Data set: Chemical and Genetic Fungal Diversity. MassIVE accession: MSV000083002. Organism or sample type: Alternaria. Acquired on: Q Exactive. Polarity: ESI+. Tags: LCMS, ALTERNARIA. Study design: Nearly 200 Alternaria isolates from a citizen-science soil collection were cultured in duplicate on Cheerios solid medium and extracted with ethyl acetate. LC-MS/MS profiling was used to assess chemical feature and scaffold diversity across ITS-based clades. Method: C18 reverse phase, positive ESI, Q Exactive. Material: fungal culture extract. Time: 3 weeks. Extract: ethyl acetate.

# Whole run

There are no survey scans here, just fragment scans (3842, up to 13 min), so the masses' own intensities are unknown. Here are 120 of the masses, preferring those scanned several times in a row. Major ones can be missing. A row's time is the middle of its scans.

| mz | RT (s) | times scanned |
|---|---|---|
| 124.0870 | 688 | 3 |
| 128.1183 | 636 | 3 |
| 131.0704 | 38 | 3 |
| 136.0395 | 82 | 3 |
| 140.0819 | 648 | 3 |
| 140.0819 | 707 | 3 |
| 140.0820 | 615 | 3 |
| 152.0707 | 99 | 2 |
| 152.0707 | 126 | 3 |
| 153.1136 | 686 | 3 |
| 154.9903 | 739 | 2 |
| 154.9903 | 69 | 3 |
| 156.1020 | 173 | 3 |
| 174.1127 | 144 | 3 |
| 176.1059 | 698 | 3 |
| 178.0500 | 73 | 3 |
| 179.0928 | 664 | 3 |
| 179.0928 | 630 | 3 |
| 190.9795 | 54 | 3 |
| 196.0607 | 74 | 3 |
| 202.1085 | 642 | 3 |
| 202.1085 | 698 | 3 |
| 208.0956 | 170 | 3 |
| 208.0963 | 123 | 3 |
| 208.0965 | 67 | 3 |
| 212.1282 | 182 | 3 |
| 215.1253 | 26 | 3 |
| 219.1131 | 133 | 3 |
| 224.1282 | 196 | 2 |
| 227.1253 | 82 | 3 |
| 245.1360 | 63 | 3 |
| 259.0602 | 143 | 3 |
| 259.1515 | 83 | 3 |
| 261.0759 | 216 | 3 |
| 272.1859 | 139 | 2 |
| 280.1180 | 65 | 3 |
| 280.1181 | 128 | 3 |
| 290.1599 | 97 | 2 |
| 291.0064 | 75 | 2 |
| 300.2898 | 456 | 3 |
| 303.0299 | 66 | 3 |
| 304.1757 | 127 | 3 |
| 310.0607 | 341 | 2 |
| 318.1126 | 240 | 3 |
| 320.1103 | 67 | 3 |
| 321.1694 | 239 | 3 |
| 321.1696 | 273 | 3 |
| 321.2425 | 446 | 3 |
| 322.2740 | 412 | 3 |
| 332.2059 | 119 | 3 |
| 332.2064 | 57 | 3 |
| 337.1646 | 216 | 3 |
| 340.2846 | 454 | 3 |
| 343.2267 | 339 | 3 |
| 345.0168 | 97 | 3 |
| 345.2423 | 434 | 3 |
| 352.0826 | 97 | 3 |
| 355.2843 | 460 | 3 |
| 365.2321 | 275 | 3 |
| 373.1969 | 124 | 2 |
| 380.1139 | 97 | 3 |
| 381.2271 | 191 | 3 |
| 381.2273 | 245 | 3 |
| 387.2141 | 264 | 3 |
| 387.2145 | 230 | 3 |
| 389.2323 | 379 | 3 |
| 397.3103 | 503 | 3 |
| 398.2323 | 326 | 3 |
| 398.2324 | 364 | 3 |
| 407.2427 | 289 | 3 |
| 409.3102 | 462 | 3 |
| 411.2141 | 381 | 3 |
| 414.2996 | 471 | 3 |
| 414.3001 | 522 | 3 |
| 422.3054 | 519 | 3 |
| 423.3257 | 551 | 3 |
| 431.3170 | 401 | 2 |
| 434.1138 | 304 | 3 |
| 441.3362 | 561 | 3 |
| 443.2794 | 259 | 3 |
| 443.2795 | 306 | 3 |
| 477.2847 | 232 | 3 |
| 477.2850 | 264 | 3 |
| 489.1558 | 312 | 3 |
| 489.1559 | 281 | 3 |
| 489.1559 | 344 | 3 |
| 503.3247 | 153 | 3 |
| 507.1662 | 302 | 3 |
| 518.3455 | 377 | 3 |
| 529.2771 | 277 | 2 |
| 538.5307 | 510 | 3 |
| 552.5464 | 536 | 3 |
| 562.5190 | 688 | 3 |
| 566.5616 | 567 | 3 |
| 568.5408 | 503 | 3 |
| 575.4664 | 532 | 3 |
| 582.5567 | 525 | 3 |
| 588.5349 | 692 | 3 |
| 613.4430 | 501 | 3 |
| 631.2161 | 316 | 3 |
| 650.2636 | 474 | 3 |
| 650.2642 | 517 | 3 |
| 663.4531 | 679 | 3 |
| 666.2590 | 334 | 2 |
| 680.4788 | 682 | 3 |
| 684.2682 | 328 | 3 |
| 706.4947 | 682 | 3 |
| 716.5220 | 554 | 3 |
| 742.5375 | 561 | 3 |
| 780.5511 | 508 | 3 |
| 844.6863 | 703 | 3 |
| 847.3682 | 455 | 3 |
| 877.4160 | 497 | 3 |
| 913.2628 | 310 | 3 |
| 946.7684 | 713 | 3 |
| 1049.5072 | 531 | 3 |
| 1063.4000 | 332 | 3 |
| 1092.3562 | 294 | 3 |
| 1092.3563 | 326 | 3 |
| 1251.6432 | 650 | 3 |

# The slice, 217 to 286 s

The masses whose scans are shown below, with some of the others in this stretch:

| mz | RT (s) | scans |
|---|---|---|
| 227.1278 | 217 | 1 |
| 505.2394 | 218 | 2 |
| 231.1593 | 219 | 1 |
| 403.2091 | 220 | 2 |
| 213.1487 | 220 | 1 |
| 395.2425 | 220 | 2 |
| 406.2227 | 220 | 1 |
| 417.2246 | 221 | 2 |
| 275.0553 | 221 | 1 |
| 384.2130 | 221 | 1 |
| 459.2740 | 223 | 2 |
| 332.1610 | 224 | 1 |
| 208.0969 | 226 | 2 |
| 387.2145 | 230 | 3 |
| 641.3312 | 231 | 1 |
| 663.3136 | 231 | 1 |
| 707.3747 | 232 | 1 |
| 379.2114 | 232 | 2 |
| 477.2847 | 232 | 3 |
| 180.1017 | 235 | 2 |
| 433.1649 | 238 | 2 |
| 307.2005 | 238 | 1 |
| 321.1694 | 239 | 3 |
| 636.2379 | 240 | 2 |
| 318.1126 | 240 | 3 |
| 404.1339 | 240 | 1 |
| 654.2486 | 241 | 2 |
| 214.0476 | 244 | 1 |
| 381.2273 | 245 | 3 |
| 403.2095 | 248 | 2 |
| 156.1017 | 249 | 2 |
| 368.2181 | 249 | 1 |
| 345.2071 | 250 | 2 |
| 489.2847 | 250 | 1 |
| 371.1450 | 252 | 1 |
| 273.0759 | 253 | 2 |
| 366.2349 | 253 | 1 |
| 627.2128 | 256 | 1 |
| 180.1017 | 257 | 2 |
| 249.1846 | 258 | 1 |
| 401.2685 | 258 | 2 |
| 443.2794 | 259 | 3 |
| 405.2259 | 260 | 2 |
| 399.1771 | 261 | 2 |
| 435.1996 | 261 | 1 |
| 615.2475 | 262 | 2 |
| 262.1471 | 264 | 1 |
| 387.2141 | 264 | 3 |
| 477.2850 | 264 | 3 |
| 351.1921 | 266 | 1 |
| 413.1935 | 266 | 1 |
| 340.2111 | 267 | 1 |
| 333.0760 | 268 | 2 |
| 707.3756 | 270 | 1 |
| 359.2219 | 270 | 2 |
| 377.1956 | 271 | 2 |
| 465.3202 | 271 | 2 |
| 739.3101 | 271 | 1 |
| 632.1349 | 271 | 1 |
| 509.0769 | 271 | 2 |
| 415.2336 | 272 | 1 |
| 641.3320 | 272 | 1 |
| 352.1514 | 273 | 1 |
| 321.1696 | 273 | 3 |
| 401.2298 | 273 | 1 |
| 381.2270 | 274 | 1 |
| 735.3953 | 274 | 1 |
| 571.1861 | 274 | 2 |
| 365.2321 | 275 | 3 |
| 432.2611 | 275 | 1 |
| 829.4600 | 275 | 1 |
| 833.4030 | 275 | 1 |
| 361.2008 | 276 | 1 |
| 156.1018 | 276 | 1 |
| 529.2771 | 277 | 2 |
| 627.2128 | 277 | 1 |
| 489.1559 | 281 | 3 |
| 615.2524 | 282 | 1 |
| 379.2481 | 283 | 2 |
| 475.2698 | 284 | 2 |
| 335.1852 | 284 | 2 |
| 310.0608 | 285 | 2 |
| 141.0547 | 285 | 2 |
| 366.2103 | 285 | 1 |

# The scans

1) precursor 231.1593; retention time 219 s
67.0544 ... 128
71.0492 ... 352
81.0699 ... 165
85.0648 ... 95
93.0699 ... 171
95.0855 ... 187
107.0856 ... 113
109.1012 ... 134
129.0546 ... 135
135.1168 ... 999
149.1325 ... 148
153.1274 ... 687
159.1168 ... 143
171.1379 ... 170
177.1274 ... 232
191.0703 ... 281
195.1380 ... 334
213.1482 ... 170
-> C12H23O4+; most likely C12H22O4 as [M+H]+. No structure assigned. Confidence 0.97.
Annotated peaks: 213.1482 C12H21O3+ loss of H2O | 195.1380 C12H19O2+ loss of 2 H2O | 177.1274 C12H17O+ loss of 3 H2O | 171.1379 C10H19O2+ loss of C2H4O2 | 159.1168 C12H15+ | 153.1274 C10H17O+ loss of C2H6O3 | 149.1325 C11H17+ | 135.1168 C10H15+ | 129.0546 C6H9O3+ | 109.1012 C8H13+ | 107.0856 C8H11+ | 95.0855 C7H11+ | 93.0699 C7H9+ | 85.0648 C5H9O+ | 81.0699 C6H9+ | 71.0492 C4H7O+ | 67.0544 C5H7+

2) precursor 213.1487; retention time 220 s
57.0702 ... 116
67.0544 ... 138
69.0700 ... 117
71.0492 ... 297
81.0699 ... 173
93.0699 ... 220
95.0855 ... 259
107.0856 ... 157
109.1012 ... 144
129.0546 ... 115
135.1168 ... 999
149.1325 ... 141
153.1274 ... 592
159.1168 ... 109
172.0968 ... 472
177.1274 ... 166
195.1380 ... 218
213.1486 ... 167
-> Appears at about the same time as scan 1, and the two masses fit one molecule, C12H22O4, as [M+H]+ there and [M+H-H2O]+ here. That would make the ion C12H21O3+.
Annotated peaks: 213.1486 C12H21O3+ (precursor) | 195.1380 C12H19O2+ loss of H2O | 177.1274 C12H17O+ loss of 2 H2O | 159.1168 C12H15+ loss of 3 H2O | 153.1274 C10H17O+ loss of C2H4O2 | 149.1325 C11H17+ loss of CH2O2 + H2O | 135.1168 C10H15+ loss of C2H6O3 | 129.0546 C6H9O3+ loss of C6H12 | 109.1012 C8H13+ | 107.0856 C8H11+ | 95.0855 C7H11+ | 93.0699 C7H9+ | 81.0699 C6H9+ | 71.0492 C4H7O+ | 69.0700 C5H9+ | 67.0544 C5H7+ | 57.0702 C4H9+

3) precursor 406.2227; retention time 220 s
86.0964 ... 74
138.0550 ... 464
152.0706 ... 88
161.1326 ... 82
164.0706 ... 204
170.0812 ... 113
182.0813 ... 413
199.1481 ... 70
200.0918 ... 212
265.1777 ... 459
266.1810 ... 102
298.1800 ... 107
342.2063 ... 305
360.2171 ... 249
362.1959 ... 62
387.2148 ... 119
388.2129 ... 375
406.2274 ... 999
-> Mass differences fit H2O to 388.2129, CH2O2 to 360.2171, CH2O2 + H2O to 342.2063. Low-mass fragments fit 170.0812 C8H12NO3+, 161.1326 C12H17+, 152.0706 C8H10NO2+, 138.0550 C7H8NO2+, 86.0964 C5H12N+. Often a marker: 86.0964 (leucine or isoleucine immonium); isomers are possible. Formula: undetermined. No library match.

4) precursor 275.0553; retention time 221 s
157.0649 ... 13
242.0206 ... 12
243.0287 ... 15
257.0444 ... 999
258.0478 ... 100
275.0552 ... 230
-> Ion formula probably C14H11O6+. Confidence 0.67.
Annotated peaks: 275.0552 C14H11O6+ (precursor) | 257.0444 C14H9O5+ loss of H2O

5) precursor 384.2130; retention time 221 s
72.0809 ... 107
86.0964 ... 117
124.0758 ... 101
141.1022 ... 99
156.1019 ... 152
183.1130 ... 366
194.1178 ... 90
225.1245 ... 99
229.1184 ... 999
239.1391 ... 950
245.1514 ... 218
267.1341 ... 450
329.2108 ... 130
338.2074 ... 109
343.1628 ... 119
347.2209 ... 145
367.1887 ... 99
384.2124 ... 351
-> C18H30N3O6+; most likely C18H29N3O6 as [M+H]+. No structure assigned. Confidence 0.75.
Annotated peaks: 384.2124 C18H30N3O6+ (precursor) | 338.2074 C17H28N3O4+ loss of CH2O2 | 267.1341 C13H19N2O4+ | 239.1391 C12H19N2O3+ | 229.1184 C10H17N2O4+ | 194.1178 C11H16NO2+ | 183.1130 C9H15N2O2+ | 156.1019 C8H14NO2+ | 141.1022 C7H13N2O+ | 124.0758 C7H10NO+ | 86.0964 C5H12N+ | 72.0809 C4H10N+

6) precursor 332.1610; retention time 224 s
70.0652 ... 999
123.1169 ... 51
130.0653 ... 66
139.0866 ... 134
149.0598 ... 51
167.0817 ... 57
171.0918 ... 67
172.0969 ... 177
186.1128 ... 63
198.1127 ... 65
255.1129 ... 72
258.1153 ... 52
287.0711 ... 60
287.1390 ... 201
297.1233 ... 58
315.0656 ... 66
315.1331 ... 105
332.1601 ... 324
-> C17H22N3O4+; most likely C17H21N3O4 as [M+H]+. No structure assigned. Confidence 0.90.
Possible structures for C17H21N3O4 [M+H]+ (probability): C=C(NC(=O)C1CCCN1)C(=O)NC(Cc1ccccc1)C(=O)O (in silico), p=0.11 | something else, p=0.89
Annotated peaks: 332.1601 C17H22N3O4+ (precursor) | 315.1331 C17H19N2O4+ loss of NH3 | 297.1233 C17H17N2O3+ loss of H2O + NH3 | 287.1390 C16H19N2O3+ loss of CH3NO | 255.1129 C15H15N2O2+ loss of C2H7NO2 | 198.1127 C10H16NO3+ | 186.1128 C9H16NO3+ | 172.0969 C8H14NO3+ | 171.0918 C11H11N2+ | 167.0817 C8H11N2O2+ | 149.0598 C9H9O2+ | 139.0866 C7H11N2O+ | 130.0653 C9H8N+ | 123.1169 C9H15+ | 70.0652 C4H8N+

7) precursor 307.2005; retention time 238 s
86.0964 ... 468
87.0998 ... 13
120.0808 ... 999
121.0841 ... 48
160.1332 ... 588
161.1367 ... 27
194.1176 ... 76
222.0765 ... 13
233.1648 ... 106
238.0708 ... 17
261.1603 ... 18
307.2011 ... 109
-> C17H27N2O3+; most likely C17H26N2O3 as [M+H]+. No structure assigned. Confidence 0.98. Likely class: Carboxylic acids and derivatives.
Possible structures for C17H26N2O3 [M+H]+ (probability): CCOC(=O)C(CC(C)C)NC(=O)C(N)Cc1ccccc1 (in silico), p=0.20 | something else, p=0.80
Annotated peaks: 307.2011 C17H27N2O3+ (precursor) | 233.1648 C14H21N2O+ loss of C3H6O2 | 194.1176 C11H16NO2+ | 160.1332 C8H18NO2+ | 120.0808 C8H10N+ | 86.0964 C5H12N+

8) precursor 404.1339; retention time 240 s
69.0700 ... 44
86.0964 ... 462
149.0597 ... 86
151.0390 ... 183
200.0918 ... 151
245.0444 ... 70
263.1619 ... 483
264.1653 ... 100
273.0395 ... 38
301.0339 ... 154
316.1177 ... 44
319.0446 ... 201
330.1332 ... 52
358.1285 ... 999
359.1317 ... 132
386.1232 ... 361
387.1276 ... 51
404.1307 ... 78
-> C20H22NO8+; most likely C20H21NO8 as [M+H]+. No structure assigned. Confidence 0.93.
Annotated peaks: 404.1307 C20H22NO8+ (precursor) | 386.1232 C20H20NO7+ loss of H2O | 358.1285 C19H20NO6+ loss of CH2O2 | 330.1332 C18H20NO5+ loss of C2H2O3 | 319.0446 C15H11O8+ loss of C5H11N | 316.1177 C17H18NO5+ loss of C3H4O3 | 301.0339 C15H9O7+ | 245.0444 C13H9O5+ | 200.0918 C9H14NO4+ | 151.0390 C8H7O3+ | 149.0597 C9H9O2+ | 86.0964 C5H12N+ | 69.0700 C5H9+

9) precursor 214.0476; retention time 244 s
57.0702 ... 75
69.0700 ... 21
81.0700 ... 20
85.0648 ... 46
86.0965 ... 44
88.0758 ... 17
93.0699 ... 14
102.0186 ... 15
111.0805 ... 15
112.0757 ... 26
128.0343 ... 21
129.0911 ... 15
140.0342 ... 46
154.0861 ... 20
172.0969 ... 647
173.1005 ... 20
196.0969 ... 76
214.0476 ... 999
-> Low-mass fragments fit 140.0342 C6H6NO3+, 57.0702 C4H9+. Formula: undetermined. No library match.

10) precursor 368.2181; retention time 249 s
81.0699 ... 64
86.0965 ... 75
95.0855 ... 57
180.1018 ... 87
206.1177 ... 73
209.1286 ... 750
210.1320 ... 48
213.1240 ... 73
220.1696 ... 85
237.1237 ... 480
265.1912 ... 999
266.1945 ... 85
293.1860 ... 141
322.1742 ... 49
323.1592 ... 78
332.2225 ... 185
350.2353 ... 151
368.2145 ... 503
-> Mass differences fit C2H5NO2 to 293.1860. Low-mass fragments fit 95.0855 C7H11+, 86.0965 C5H12N+, 81.0699 C6H9+. Tentative formulas, best first: C18H30N3O5+ 0.39. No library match.

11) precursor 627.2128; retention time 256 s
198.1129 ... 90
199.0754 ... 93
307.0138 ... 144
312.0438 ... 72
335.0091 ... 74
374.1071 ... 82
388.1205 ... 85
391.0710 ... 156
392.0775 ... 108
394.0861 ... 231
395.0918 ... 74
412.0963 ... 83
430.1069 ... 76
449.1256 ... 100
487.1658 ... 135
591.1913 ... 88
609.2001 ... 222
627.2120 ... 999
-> Mass differences fit 2 H2O to 591.1913. Tentative formulas, best first: C38H31N2O7+ 0.72. Top candidate: [M+H]+ of C38H30N2O7. Under C38H31N2O7+: assigned ions: 609.2001 C38H29N2O6+, 591.1913 C38H27N2O5+, 487.1658 C31H23N2O4+, 430.1069 C28H16NO4+, 392.0775 C21H14NO7+, 199.0754 C13H11O2+, 198.1129 C10H16NO3+. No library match.

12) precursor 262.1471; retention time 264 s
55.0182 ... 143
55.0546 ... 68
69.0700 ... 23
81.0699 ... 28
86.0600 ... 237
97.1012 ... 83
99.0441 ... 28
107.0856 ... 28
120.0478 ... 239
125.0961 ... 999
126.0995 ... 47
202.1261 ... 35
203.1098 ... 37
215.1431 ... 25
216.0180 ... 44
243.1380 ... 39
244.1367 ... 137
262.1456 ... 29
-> Ion formula C12H24NO3S+; adduct and structure open. Confidence 1.00.
Annotated peaks: 262.1456 C12H24NO3S+ (precursor) | 244.1367 C12H22NO2S+ loss of H2O | 125.0961 C8H13O+ | 120.0478 C4H10NOS+ | 97.1012 C7H13+ | 86.0600 C4H8NO+ | 55.0546 C4H7+ | 55.0182 C3H3O+

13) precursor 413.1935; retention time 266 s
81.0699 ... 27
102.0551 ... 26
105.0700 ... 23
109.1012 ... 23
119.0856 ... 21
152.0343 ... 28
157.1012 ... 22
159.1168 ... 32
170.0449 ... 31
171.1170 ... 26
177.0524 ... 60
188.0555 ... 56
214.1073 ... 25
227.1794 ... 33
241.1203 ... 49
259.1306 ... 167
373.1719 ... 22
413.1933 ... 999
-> C22H30NaO6+; most likely C22H30O6 as [M+Na]+. No structure assigned. Confidence 0.93.
Annotated peaks: 413.1933 C22H30NaO6+ (precursor) | 259.1306 C14H20NaO3+ | 241.1203 C14H18NaO2+ | 227.1794 C17H23+ | 177.0524 C8H10NaO3+ | 171.1170 C13H15+ | 159.1168 C12H15+ | 157.1012 C12H13+ | 119.0856 C9H11+ | 109.1012 C8H13+ | 105.0700 C8H9+ | 81.0699 C6H9+

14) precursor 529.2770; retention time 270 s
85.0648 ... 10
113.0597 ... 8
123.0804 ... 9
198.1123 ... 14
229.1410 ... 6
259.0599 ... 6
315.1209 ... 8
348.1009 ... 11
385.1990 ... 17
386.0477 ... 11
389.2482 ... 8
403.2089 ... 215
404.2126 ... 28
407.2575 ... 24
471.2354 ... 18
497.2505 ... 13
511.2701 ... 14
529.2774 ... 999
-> Ion formula probably C28H42NaO8+. A better scan would help confirm this. Confidence 0.70.
Annotated peaks: 529.2774 C28H42NaO8+ (precursor) | 497.2505 C27H38NaO7+ loss of CH4O | 471.2354 C25H36NaO7+ loss of C3H6O | 407.2575 C27H35O3+ | 403.2089 C21H32NaO6+ | 385.1990 C21H30NaO5+ | 123.0804 C8H11O+ | 85.0648 C5H9O+

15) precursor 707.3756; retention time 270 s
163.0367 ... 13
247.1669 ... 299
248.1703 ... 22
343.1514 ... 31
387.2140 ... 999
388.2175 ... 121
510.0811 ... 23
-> Tentative formulas, best first: C39H56NaO10+ 0.35. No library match.

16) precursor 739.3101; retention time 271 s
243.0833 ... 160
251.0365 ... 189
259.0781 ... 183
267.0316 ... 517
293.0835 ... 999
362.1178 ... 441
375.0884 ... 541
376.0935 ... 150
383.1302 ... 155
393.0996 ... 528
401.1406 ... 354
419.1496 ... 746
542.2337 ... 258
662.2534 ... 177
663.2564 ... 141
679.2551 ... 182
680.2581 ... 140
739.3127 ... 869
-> Tentative formulas, best first: C42H44N4NaO7+ 0.11. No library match.

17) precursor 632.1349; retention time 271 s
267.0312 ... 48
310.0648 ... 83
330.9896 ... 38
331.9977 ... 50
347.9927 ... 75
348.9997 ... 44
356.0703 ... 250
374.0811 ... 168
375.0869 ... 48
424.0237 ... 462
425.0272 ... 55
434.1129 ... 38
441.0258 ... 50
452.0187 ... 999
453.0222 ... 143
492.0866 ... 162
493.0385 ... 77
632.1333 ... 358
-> Tentative formulas, best first: C20H31N3O18P+ 0.10. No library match.

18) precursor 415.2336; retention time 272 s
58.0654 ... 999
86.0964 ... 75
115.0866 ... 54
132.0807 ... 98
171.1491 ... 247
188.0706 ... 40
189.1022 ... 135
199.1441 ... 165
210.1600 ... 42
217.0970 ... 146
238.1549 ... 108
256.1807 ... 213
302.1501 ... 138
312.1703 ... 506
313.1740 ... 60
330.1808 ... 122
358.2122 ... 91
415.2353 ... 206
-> Level 2: Tentoxin | C22H30N4O4 | [M+H]+ | CC(C)CC1NC(=O)C(C)N(C)C(=O)CNC(=O)C(=Cc2ccccc2)N(C)C1=O A positional isomer or stereoisomer could give the same spectrum.
Annotated peaks: 415.2353 C22H31N4O4+ (precursor) | 358.2122 C20H28N3O3+ loss of C2H3NO | 330.1808 C18H24N3O3+ loss of C4H7NO | 312.1703 C18H22N3O2+ | 302.1501 C16H20N3O3+ | 256.1807 C16H22N3+ | 238.1549 C12H20N3O2+ | 217.0970 C12H13N2O2+ | 210.1600 C11H20N3O+ | 199.1441 C10H19N2O2+ | 189.1022 C11H13N2O+ | 188.0706 C11H10NO2+ | 171.1491 C9H19N2O+ | 132.0807 C9H10N+ | 115.0866 C5H11N2O+ | 86.0964 C5H12N+ | 58.0654 C3H8N+

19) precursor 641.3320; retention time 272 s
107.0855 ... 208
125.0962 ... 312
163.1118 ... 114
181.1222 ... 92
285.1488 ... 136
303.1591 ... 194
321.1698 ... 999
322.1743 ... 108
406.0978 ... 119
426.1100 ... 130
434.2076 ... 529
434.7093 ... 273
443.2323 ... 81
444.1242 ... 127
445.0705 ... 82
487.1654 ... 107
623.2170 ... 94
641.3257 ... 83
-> Ion formula C36H49O10+; adduct and structure open. A better scan would help confirm this. Confidence 0.91.
Annotated peaks: 641.3257 C36H49O10+ (precursor) | 434.2076 C27H30O5+• | 321.1698 C18H25O5+ | 303.1591 C18H23O4+ | 285.1488 C18H21O3+ | 181.1222 C11H17O2+ | 163.1118 C11H15O+ | 125.0962 C8H13O+ | 107.0855 C8H11+

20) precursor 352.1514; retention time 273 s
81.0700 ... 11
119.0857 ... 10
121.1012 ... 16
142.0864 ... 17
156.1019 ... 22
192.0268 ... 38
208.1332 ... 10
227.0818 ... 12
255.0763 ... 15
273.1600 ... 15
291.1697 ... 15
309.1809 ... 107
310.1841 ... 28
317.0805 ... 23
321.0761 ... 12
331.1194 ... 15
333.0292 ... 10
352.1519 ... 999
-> Ion formula probably C19H23NNaO4+.

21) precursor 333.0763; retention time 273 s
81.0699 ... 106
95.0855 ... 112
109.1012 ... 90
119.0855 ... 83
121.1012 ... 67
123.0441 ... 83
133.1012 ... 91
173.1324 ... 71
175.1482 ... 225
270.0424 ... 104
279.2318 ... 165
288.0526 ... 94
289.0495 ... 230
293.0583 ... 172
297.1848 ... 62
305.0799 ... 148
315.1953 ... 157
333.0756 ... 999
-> C20H13O5+; most likely C20H12O5 as [M+H]+. No structure assigned.

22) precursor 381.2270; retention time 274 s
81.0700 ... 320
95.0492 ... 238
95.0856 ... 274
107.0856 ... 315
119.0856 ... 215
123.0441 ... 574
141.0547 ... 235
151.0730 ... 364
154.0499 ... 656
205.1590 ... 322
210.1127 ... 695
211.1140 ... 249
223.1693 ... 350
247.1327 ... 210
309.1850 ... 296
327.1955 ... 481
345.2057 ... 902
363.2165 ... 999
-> C21H33O6+; most likely C21H32O6 as [M+H]+. No structure assigned. Confidence 0.90.
Annotated peaks: 363.2165 C21H31O5+ loss of H2O | 345.2057 C21H29O4+ loss of 2 H2O | 327.1955 C21H27O3+ loss of 3 H2O | 309.1850 C21H25O2+ | 247.1327 C15H19O3+ | 223.1693 C14H23O2+ | 205.1590 C14H21O+ | 141.0547 C7H9O3+ | 123.0441 C7H7O2+ | 119.0856 C9H11+ | 107.0856 C8H11+ | 95.0856 C7H11+ | 95.0492 C6H7O+ | 81.0700 C6H9+

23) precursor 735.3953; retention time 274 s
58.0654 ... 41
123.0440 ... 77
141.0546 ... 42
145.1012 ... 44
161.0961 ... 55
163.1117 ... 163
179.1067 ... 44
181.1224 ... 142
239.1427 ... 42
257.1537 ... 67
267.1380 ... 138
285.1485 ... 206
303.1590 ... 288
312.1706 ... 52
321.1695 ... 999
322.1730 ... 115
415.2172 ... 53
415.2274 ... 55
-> Low-mass fragments fit 163.1117 C11H15O+, 123.0440 C7H7O2+. Formula: undetermined. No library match.

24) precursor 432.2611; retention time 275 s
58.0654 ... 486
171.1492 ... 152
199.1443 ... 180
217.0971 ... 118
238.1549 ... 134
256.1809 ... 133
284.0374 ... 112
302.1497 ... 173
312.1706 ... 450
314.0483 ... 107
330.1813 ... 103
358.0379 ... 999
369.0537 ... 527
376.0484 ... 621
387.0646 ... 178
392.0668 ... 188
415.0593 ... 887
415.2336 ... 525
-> Comes out with scan 18, and together they fit one molecule, C22H30N4O4, as [M+H]+ there and [M+NH4]+ here. That would make the ion C22H34N5O4+.

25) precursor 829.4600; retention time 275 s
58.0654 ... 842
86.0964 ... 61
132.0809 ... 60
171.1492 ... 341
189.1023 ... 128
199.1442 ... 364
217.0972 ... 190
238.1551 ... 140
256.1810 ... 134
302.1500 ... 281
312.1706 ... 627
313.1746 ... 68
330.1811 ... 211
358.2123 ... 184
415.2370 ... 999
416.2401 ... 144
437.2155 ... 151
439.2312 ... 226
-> Elutes with scan 18, and together they fit one molecule, C22H30N4O4, as [M+H]+ there and [2M+H]+ here. That would make the ion C44H61N8O8+.
Annotated peaks: 437.2155 C19H29N6O6+ | 358.2123 C20H28N3O3+ | 330.1811 C18H24N3O3+ | 312.1706 C18H22N3O2+ | 302.1500 C16H20N3O3+ | 256.1810 C16H22N3+ | 238.1551 C12H20N3O2+ | 217.0972 C12H13N2O2+ | 199.1442 C10H19N2O2+ | 189.1023 C11H13N2O+ | 171.1492 C9H19N2O+ | 132.0809 C9H10N+ | 86.0964 C5H12N+ | 58.0654 C3H8N+

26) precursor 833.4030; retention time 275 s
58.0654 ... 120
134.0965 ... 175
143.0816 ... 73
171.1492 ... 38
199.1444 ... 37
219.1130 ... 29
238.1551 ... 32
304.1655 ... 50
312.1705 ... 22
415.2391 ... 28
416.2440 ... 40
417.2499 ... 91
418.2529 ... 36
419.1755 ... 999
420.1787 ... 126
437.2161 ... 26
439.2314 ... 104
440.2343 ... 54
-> Low-mass fragments fit 143.0816 C6H11N2O2+, 134.0965 C9H12N+, 58.0654 C3H8N+. Formula: undetermined. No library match.

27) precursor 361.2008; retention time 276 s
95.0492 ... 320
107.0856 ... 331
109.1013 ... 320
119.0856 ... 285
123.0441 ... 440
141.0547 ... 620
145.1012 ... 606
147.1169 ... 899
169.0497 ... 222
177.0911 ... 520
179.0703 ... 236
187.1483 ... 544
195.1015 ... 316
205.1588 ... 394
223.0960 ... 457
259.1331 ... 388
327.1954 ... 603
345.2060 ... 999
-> Ion formula C21H29O5+; adduct and structure open. Confidence 1.00.
Annotated peaks: 259.1331 C16H19O3+ | 223.0960 C12H15O4+ | 205.1588 C14H21O+ | 195.1015 C11H15O3+ | 187.1483 C14H19+ | 179.0703 C10H11O3+ | 177.0911 C11H13O2+ | 169.0497 C8H9O4+ | 147.1169 C11H15+ | 145.1012 C11H13+ | 141.0547 C7H9O3+ | 123.0441 C7H7O2+ | 119.0856 C9H11+ | 109.1013 C8H13+ | 107.0856 C8H11+ | 95.0492 C6H7O+

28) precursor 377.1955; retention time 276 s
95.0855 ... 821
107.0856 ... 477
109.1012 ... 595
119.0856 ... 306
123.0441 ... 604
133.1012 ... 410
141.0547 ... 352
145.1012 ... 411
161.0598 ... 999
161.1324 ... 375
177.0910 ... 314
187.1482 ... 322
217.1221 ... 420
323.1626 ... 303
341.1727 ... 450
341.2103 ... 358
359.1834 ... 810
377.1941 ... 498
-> C21H29O6+; most likely C21H28O6 as [M+H]+. No structure assigned. Confidence 0.81.
Annotated peaks: 377.1941 C21H29O6+ (precursor) | 217.1221 C14H17O2+ | 187.1482 C14H19+ | 177.0910 C11H13O2+ | 161.1324 C12H17+ | 161.0598 C10H9O2+ | 145.1012 C11H13+ | 141.0547 C7H9O3+ | 133.1012 C10H13+ | 123.0441 C7H7O2+ | 119.0856 C9H11+ | 109.1012 C8H13+ | 107.0856 C8H11+ | 95.0855 C7H11+

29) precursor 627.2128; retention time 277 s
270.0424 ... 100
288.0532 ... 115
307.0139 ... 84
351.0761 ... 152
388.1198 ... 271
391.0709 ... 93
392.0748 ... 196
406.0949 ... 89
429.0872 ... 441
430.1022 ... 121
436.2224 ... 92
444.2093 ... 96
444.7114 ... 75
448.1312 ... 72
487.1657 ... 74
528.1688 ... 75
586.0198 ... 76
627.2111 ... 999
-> Formula: undetermined. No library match.

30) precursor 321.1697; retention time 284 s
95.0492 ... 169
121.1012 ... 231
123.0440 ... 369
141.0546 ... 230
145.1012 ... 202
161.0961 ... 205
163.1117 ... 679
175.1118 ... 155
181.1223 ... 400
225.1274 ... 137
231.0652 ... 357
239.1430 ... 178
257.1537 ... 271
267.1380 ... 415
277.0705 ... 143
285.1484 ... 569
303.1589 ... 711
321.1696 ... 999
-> C18H25O5+; most likely C18H24O5 as [M+H]+. No structure assigned. Confidence 0.97.
Possible structures for C18H24O5 [M+H]+ (probability): CC12CCC3C(CCC4(O)C(O)C(=O)C=CC34O)C1CCC2=O, p=0.04 | Tricycloalternarene L, CC(CCC(=O)O)C1=CCC2(C)OC3=C(CC12)C(=O)CCC3O, p=0.03 | Tricycloalternarene a, CC(CCC(=O)O)C1=CCC2(C)OC3=C(CC12)C(=O)C(O)CC3, p=0.03 | something else, p=0.90
Annotated peaks: 321.1696 C18H25O5+ (precursor) | 303.1589 C18H23O4+ loss of H2O | 285.1484 C18H21O3+ loss of 2 H2O | 267.1380 C18H19O2+ loss of 3 H2O | 257.1537 C17H21O2+ loss of CH2O2 + H2O | 239.1430 C17H19O+ | 225.1274 C16H17O+ | 181.1223 C11H17O2+ | 175.1118 C12H15O+ | 163.1117 C11H15O+ | 161.0961 C11H13O+ | 145.1012 C11H13+ | 141.0546 C7H9O3+ | 123.0440 C7H7O2+ | 121.1012 C9H13+ | 95.0492 C6H7O+

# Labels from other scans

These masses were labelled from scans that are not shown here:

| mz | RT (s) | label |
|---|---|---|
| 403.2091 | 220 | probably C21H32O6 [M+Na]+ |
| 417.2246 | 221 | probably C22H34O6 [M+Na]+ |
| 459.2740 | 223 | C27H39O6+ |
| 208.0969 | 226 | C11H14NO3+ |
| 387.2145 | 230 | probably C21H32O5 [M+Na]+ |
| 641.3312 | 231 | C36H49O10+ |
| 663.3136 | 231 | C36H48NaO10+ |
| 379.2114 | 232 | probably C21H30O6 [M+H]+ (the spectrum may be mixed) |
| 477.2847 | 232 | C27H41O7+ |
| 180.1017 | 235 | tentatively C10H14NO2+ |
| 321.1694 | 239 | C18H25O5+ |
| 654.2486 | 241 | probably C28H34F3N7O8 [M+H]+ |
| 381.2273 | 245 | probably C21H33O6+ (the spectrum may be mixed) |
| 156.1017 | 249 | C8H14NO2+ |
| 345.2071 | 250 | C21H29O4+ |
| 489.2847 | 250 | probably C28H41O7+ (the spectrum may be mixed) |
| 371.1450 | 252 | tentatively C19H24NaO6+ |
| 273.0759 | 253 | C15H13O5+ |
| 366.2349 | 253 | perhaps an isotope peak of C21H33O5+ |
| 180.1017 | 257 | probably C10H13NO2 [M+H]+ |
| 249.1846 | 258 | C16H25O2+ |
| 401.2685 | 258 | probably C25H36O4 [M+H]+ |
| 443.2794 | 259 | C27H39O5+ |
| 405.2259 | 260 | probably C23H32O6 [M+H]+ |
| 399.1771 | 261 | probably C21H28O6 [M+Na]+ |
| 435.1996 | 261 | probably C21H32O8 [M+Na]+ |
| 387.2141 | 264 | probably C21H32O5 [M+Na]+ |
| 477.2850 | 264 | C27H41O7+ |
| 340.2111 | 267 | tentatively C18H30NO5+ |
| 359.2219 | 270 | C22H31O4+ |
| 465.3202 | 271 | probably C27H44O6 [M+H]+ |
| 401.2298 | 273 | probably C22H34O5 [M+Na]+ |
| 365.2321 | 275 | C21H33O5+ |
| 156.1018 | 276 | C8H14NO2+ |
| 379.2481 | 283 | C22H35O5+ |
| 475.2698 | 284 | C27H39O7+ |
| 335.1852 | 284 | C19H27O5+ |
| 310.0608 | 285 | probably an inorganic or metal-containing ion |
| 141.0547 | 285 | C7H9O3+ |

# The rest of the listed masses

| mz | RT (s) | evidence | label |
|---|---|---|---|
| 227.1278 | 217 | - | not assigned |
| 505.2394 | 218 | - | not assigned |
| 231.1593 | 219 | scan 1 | probably C12H22O4 [M+H]+ |
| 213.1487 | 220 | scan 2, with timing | probably [M+H-H2O]+ of the molecule that gives 231.1593 (C12H22O4) |
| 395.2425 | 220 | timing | probably [M+H]+ of the molecule that gives 417.2246 (C22H34O6) |
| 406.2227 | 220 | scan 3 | not assigned |
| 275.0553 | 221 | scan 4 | tentatively C14H11O6+ |
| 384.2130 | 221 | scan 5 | probably C18H29N3O6 [M+H]+ |
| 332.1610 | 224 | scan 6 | probably C17H21N3O4 [M+H]+ |
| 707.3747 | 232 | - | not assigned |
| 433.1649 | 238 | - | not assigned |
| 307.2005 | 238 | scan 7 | probably C17H26N2O3 [M+H]+ |
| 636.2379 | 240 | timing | probably [M+H-H2O]+ of the molecule that gives 654.2486 (C28H34F3N7O8) |
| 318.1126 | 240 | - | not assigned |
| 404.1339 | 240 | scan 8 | probably C20H21NO8 [M+H]+ |
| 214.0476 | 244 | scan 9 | not assigned |
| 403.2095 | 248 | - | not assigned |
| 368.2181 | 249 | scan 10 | not assigned |
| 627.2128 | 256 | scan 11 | not assigned |
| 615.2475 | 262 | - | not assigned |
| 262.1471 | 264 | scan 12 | C12H24NO3S+ |
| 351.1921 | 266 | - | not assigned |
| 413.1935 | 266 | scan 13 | probably C22H30O6 [M+Na]+ |
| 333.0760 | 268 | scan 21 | probably C20H12O5 [M+H]+ |
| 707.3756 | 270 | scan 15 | not assigned |
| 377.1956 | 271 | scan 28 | probably C21H28O6 [M+H]+ |
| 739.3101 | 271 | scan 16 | not assigned |
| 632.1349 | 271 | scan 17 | not assigned |
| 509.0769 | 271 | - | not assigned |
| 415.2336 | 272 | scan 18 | putatively Tentoxin or an isomer, C22H30N4O4 [M+H]+ |
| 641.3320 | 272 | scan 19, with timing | probably [2M+H]+ of the molecule that gives 321.1696 (C18H24O5) |
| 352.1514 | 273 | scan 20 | tentatively C19H23NNaO4+ |
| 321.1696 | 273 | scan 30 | probably C18H24O5 [M+H]+ |
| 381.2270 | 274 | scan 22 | probably C21H32O6 [M+H]+ |
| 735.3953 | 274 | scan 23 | not assigned |
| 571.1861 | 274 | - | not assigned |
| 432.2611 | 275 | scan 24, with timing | probably [M+NH4]+ of the molecule that gives 415.2336 (putatively Tentoxin or an isomer) |
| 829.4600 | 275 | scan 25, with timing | probably [2M+H]+ of the molecule that gives 415.2336 (putatively Tentoxin or an isomer) |
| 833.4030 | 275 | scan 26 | not assigned |
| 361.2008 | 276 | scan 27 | C21H29O5+ |
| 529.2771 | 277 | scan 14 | tentatively C28H42NaO8+ |
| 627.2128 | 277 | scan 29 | not assigned |
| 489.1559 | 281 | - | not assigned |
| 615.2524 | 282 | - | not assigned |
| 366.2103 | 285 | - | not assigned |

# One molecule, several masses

- At 219 s, 2 masses probably come from one molecule, C12H22O4: 231.1593 [M+H]+ and 213.1487 [M+H-H2O]+.
- At 221 s, 2 masses probably come from one molecule, C22H34O6: 417.2246 [M+Na]+ and 395.2425 [M+H]+.
- At 241 s, 2 masses probably come from one molecule, C28H34F3N7O8: 654.2486 [M+H]+ and 636.2379 [M+H-H2O]+.
- At 272 s, 3 masses probably come from one molecule, putatively Tentoxin or an isomer (C22H30N4O4): 415.2336 [M+H]+, 432.2611 [M+NH4]+ and 829.4600 [2M+H]+.
- At 273 s, 2 masses probably come from one molecule, C18H24O5: 321.1696 [M+H]+ and 641.3320 [2M+H]+.